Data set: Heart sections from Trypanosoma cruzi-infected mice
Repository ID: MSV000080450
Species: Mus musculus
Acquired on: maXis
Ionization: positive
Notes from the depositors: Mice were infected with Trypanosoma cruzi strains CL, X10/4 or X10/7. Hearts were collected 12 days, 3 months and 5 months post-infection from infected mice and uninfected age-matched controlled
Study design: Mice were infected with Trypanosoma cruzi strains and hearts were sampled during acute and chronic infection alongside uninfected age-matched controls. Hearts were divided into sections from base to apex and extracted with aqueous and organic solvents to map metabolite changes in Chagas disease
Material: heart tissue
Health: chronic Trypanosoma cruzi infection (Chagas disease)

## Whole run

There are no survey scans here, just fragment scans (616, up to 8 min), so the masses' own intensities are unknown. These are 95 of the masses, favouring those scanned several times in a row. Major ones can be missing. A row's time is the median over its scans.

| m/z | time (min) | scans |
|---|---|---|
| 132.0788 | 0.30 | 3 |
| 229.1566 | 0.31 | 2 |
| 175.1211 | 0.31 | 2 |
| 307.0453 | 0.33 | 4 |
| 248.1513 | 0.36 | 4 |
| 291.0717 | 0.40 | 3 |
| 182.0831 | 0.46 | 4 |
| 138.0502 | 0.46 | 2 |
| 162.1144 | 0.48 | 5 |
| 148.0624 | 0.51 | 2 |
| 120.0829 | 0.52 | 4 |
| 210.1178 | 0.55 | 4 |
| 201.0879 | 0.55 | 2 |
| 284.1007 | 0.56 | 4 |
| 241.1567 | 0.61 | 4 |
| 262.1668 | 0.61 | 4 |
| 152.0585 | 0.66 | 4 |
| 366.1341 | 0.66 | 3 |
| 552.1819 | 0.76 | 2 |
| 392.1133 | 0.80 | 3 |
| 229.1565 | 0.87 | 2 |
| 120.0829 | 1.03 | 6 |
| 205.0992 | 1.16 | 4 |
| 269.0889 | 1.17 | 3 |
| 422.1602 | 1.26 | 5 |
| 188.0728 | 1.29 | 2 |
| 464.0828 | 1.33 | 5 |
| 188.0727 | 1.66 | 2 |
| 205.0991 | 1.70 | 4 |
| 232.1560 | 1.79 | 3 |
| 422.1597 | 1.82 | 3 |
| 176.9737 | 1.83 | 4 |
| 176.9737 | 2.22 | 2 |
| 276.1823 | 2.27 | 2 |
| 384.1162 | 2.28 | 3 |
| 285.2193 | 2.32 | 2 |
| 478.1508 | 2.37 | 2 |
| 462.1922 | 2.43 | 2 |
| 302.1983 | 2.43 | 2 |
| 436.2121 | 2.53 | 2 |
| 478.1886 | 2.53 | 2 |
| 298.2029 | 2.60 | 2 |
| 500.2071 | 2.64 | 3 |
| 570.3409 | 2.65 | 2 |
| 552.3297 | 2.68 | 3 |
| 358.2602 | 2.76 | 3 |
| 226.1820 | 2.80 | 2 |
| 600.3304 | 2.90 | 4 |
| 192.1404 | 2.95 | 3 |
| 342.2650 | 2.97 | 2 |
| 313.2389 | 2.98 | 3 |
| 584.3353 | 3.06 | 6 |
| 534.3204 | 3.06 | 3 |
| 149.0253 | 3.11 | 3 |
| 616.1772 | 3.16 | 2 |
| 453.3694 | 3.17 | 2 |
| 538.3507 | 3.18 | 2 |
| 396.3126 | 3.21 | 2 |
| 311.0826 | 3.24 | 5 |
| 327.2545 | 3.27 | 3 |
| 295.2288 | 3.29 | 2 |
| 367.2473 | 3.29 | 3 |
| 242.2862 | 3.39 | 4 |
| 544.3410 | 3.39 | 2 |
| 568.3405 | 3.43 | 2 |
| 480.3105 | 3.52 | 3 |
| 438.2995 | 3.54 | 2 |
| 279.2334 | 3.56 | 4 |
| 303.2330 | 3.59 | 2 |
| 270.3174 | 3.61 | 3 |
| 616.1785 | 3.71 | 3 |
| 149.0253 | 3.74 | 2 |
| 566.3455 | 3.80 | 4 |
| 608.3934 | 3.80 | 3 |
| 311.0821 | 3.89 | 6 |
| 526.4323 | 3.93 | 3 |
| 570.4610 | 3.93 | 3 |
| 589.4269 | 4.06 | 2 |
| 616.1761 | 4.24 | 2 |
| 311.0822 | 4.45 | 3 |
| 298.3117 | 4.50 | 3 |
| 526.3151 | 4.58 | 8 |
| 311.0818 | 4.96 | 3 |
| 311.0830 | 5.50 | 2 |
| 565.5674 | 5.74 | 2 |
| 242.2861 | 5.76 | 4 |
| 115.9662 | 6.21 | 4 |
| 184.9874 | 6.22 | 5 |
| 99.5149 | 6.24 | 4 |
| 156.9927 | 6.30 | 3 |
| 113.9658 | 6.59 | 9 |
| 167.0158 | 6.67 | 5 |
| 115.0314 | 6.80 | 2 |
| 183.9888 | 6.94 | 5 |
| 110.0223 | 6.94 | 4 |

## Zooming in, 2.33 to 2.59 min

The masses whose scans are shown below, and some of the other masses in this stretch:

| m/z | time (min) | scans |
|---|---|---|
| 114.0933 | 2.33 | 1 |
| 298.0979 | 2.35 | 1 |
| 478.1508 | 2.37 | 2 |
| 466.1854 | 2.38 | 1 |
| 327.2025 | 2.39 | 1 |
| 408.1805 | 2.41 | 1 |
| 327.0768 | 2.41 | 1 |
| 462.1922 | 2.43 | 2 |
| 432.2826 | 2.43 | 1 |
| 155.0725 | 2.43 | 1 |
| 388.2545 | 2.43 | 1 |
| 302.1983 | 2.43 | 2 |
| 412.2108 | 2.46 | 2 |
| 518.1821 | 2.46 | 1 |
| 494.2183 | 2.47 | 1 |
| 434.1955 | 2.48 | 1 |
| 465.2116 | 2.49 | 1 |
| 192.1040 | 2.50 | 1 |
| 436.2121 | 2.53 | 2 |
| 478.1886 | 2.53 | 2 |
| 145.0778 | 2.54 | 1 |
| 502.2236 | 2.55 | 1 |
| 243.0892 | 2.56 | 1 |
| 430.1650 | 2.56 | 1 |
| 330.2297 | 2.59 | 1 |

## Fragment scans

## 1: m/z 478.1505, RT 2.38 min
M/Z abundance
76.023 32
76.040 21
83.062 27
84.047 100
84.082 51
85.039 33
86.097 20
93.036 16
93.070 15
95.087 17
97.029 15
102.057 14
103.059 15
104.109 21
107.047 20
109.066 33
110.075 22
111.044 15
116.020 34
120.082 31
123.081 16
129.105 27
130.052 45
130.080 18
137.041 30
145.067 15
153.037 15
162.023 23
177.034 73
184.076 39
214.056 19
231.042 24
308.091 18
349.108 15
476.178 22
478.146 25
Losses from the precursor: C5H7NO3 to 349.108. Small ions: 120.082 C8H10N+, 95.087 C7H11+, 86.097 C5H12N+, 85.039 C3H5N2O+, 84.082 C5H10N+, 83.062 C4H7N2+, 76.040 C2H6NO2+.

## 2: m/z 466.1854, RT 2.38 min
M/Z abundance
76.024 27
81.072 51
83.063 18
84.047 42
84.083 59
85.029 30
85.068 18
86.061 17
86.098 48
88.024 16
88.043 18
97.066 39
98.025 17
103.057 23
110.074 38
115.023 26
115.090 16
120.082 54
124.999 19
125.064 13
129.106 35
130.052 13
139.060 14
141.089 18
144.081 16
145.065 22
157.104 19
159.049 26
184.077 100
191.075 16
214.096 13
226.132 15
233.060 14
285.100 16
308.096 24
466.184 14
Small ions: 144.081 C10H10N+, 120.082 C8H10N+, 98.025 C4H4NO2+, 86.061 C4H8NO+, 85.029 C4H5O2+.

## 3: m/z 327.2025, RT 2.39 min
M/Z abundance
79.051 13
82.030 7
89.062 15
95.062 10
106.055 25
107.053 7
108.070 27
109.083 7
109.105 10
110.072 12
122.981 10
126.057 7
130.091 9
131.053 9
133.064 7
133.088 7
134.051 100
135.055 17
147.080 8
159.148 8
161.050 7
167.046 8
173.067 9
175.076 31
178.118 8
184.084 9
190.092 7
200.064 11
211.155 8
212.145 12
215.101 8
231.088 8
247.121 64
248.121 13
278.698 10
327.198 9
Best ion formula, uncertain: C14H31O8+. This ion alone may not settle the call. Some main peaks are unassigned, so the spectrum may be mixed.

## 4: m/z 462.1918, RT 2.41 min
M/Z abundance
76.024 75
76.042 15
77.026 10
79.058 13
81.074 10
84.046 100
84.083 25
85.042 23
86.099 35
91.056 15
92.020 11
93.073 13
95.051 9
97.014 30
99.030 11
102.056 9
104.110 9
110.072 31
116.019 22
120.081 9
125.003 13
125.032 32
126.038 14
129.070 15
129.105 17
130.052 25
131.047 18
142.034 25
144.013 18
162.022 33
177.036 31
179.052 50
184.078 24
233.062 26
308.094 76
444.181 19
Best ion formula, uncertain: C19H32N3O8S+. Likely class: Carboxylic acids and derivatives.
Peak formulas, by exact mass: 91.056 C7H7+; 95.051 C6H7O+; 102.056 C4H8NO2+; 120.081 C8H10N+; 129.070 C10H9+; 130.052 C5H8NO3+; 131.047 C4H7N2O3+; 162.022 C5H8NO3S+; 177.036 C10H9OS+; 179.052 C10H11OS+; 308.094 C10H18N3O6S+; 444.181 C19H30N3O7S+ loss of H2O

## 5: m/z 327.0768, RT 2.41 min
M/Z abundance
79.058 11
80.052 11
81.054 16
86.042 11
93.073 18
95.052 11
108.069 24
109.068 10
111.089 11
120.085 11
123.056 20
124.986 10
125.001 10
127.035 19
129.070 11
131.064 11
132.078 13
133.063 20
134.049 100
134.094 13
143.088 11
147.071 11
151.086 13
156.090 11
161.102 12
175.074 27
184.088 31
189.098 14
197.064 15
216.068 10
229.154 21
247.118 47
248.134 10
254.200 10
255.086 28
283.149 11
Losses from the precursor: SO3 to 247.118. Small ions: 129.070 C10H9+. Candidate ion formulas, none certain: C12H15N4O5S+, score 0.23.

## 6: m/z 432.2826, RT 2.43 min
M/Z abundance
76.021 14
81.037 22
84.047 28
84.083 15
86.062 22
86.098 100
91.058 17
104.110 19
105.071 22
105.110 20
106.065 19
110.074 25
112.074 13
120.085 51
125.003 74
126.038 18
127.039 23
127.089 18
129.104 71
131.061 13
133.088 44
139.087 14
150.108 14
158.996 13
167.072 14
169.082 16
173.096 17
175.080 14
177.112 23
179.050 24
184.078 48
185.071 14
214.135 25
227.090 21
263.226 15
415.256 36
Losses from the precursor: NH3 to 415.256. Small ions: 129.104 C6H13N2O+, 86.098 C5H12N+, 86.062 C4H8NO+.

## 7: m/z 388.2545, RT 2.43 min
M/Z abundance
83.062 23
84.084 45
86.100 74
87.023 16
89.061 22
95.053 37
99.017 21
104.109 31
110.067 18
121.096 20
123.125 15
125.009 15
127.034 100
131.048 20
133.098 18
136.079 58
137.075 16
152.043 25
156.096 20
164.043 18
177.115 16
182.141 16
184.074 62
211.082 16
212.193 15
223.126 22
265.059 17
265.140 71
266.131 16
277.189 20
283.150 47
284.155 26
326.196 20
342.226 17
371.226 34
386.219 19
Losses from the precursor: NH3 to 371.226. Small ions: 89.061 C4H9O2+, 83.062 C4H7N2+.

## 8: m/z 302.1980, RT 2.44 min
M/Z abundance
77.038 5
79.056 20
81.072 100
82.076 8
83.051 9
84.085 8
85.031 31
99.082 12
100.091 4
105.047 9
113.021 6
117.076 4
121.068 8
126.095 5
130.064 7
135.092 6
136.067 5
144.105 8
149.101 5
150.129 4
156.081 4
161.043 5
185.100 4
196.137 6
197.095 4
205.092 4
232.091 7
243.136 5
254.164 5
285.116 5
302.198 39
The ion is C15H28NO5+. A better scan would help confirm this. Some main peaks are unassigned, so the spectrum may be mixed.

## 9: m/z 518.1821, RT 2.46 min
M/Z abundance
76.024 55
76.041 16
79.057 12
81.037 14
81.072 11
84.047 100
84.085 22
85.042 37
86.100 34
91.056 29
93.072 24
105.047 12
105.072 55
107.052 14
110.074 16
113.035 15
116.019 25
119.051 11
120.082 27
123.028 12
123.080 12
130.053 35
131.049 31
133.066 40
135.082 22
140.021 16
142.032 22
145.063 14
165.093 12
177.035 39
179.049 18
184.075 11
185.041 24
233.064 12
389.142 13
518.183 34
Likely formula C21H31N3O10S ([M+H]+, ion C21H32N3O10S+).
Peak formulas, by exact mass: 91.056 C4H11S+; 105.047 C3H9N2S+; 105.072 C5H13S+; 107.052 C4H11OS+; 113.035 C4H5N2O2+; 120.082 C8H10N+; 123.028 C3H7O5+; 123.080 C8H11O+; 131.049 C9H7O+; 133.066 C9H9O+; 142.032 C6H8NOS+; 518.183 C21H32N3O10S+ (precursor)

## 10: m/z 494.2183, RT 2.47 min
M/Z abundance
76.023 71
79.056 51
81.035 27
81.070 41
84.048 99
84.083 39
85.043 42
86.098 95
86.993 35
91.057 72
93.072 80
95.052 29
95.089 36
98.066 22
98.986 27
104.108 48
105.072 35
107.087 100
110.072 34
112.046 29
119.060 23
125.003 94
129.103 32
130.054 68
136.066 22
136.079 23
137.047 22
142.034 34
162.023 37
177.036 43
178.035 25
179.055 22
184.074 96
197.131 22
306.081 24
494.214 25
Small ions: 107.087 C8H11+, 104.108 C5H14NO+, 86.098 C5H12N+, 81.070 C6H9+.

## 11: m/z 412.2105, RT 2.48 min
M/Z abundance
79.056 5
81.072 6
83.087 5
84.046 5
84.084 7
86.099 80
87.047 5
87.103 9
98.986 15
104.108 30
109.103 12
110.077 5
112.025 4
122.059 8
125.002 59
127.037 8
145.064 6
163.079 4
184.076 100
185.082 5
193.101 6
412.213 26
Tentatively the lipid LPC 9:1;O (C17H34NO8P, [M+H]+).
Peak formulas, by exact mass: 79.056 C6H7+; 83.087 C6H11+; 84.046 C4H6NO+; 104.108 C5H14NO+; 109.103 C8H13+; 112.025 CH6NO5+; 122.059 C7H8NO+; 145.064 C10H9O+; 184.076 C12H10NO+; 412.213 C17H35NO8P+ (precursor)

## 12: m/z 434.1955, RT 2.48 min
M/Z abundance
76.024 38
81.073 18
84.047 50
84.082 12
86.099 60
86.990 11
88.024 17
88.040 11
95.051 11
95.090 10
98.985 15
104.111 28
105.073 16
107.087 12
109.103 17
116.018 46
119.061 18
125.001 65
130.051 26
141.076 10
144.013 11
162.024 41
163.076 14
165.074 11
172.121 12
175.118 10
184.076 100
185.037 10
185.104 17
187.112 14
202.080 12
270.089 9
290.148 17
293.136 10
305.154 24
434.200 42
Elutes with scan 11, and the two masses fit one molecule, C17H34NO8P, as [M+H]+ there and [M+Na]+ here. Going by this scan only: Losses from the precursor: C5H7NO3 to 305.154. Small ions: 141.076 C5H9N4O+, 109.103 C8H13+, 88.040 C3H6NO2+, 84.082 C5H10N+.

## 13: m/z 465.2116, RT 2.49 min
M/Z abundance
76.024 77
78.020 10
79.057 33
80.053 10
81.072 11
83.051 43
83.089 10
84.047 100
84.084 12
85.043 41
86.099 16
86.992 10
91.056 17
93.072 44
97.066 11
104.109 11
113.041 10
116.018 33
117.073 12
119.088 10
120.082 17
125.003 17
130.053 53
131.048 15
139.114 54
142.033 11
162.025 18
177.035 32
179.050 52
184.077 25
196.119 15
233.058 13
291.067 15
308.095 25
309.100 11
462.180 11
Best ion formula, uncertain: C19H34N3O8S+. The selected precursor is its M+1 isotope peak.

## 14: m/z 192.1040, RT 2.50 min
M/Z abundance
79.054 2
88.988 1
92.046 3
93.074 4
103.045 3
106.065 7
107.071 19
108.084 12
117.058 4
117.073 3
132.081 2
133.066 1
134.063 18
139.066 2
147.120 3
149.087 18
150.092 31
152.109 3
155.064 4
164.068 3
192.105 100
Small ions: 152.109 C9H14NO+, 132.081 C9H10N+, 79.054 C6H7+.

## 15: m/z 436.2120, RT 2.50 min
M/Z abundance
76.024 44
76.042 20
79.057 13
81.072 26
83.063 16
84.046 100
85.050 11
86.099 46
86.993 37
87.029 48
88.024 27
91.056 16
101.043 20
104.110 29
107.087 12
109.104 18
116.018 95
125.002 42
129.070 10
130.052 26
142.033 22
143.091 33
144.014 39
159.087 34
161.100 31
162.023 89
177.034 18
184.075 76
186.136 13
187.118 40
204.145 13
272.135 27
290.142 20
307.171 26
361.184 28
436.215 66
Losses from the precursor: C5H7NO3 to 307.171. Small ions: 107.087 C8H11+.

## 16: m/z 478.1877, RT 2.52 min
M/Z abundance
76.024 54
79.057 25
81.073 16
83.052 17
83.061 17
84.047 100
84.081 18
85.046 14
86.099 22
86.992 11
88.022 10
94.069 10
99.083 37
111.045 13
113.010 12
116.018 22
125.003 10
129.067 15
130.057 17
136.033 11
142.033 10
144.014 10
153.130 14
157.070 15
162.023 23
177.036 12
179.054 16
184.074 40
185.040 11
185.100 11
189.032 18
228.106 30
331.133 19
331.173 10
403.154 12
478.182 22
Losses from the precursor: C2H5NO2 to 403.154. Small ions: 84.081 C5H10N+, 83.061 C4H7N2+.

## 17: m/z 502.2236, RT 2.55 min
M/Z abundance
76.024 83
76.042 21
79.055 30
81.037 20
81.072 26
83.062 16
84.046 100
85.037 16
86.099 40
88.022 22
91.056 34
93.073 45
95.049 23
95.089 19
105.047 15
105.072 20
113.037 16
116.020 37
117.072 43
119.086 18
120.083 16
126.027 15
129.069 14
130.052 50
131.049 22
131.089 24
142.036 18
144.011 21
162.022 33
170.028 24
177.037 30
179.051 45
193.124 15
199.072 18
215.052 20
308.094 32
Likely formula C22H35N3O8S ([M+H]+, ion C22H36N3O8S+). Likely class: Carboxylic acids and derivatives. A better scan would help confirm this.
Structure candidates for C22H35N3O8S [M+H]+, most likely first: CCCCCC=CC=CC(CC(=O)O)SCC(NC(=O)CCC(N)C(=O)O)C(=O)NCC(=O)O (in silico), p=0.10; other, p=0.90
Peak formulas, by exact mass: 79.055 C6H7+; 83.062 C4H7N2+; 88.022 C3H6NS+; 91.056 C4H11S+; 95.049 C6H7O+; 105.047 C3H9N2S+; 105.072 C5H13S+; 117.072 C6H13S+; 119.086 C9H11+; 120.083 C5H14NS+; 129.069 C10H9+; 131.049 C9H7O+; 131.089 C7H15S+; 142.036 C2H8NO6+; 144.011 C5H6NO2S+; 162.022 C5H8NO3S+; 177.037 C10H9OS+; 199.072 C8H11N2O4+

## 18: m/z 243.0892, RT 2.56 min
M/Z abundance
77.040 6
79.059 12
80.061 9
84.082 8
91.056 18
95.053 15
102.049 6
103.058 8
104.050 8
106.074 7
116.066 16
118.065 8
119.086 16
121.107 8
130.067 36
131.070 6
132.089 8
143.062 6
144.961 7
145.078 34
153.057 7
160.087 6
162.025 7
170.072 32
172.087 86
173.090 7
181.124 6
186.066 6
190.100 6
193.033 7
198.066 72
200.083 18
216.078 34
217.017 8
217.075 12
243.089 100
[M+H]+ of C12H10N4O2; best candidate, uncertain: lumichrome, Cc1cc2nc3[nH]c(=O)[nH]c(=O)c3nc2cc1C. Likely class: Pteridines and derivatives.
Structure candidates for C12H10N4O2 [M+H]+, most likely first: lumichrome, Cc1cc2nc3[nH]c(=O)[nH]c(=O)c3nc2cc1C, p=0.58; other, p=0.42
Peak formulas, by exact mass: 77.040 C6H5+; 91.056 C7H7+; 104.050 C7H6N+; 118.065 C8H8N+; 119.086 C9H11+; 160.087 C9H10N3+ loss of C3HNO2; 170.072 C10H8N3+ loss of C2H3NO2; 172.087 C10H10N3+ loss of C2HNO2; 186.066 C10H8N3O+ loss of C2H3NO; 198.066 C11H8N3O+ loss of CH3NO; 200.083 C11H10N3O+ loss of HNCO; 216.078 C11H10N3O2+ loss of HCN; 243.089 C12H11N4O2+ (precursor)

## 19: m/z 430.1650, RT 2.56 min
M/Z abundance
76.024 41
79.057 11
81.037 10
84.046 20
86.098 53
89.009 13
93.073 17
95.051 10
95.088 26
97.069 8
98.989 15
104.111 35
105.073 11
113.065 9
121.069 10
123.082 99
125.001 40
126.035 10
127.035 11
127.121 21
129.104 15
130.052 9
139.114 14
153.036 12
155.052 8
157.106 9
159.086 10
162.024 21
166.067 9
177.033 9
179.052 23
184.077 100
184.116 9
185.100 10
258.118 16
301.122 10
Small ions: 129.104 C6H13N2O+, 123.082 C8H11O+, 84.046 C4H6NO+.

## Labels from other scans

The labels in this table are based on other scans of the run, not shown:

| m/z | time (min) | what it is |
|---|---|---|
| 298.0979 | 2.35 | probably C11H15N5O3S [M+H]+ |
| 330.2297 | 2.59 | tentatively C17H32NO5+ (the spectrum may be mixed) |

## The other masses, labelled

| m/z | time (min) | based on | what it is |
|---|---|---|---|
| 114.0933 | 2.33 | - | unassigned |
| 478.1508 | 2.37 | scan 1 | unassigned |
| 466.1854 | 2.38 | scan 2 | unassigned |
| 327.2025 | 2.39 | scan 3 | tentatively C14H31O8+ (the spectrum may be mixed) |
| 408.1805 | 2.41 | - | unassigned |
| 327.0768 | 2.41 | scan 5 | unassigned |
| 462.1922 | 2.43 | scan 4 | tentatively C19H32N3O8S+ |
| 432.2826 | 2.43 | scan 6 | unassigned |
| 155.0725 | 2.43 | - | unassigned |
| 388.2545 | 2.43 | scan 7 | unassigned |
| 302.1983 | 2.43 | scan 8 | probably C15H28NO5+ (the spectrum may be mixed) |
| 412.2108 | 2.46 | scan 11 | tentatively LPC 9:1;O, C17H34NO8P [M+H]+ |
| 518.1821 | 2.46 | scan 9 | probably C21H31N3O10S [M+H]+ |
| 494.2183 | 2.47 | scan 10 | unassigned |
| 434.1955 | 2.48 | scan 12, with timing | probably [M+Na]+ of the molecule that gives 412.2108 (tentatively LPC 9:1;O) |
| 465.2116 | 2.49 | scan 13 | perhaps an isotope peak of C19H34N3O8S+ |
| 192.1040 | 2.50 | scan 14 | unassigned |
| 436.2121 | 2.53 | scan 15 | unassigned |
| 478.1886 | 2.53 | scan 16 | unassigned |
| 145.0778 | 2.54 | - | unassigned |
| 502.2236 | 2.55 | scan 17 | probably C22H35N3O8S [M+H]+ |
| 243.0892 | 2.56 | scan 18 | tentatively lumichrome, C12H10N4O2 [M+H]+ |
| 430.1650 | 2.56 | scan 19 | unassigned |

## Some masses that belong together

- At 2.46 min, 2 masses probably come from one molecule, tentatively LPC 9:1;O (C17H34NO8P): 412.2108 [M+H]+ and 434.1955 [M+Na]+.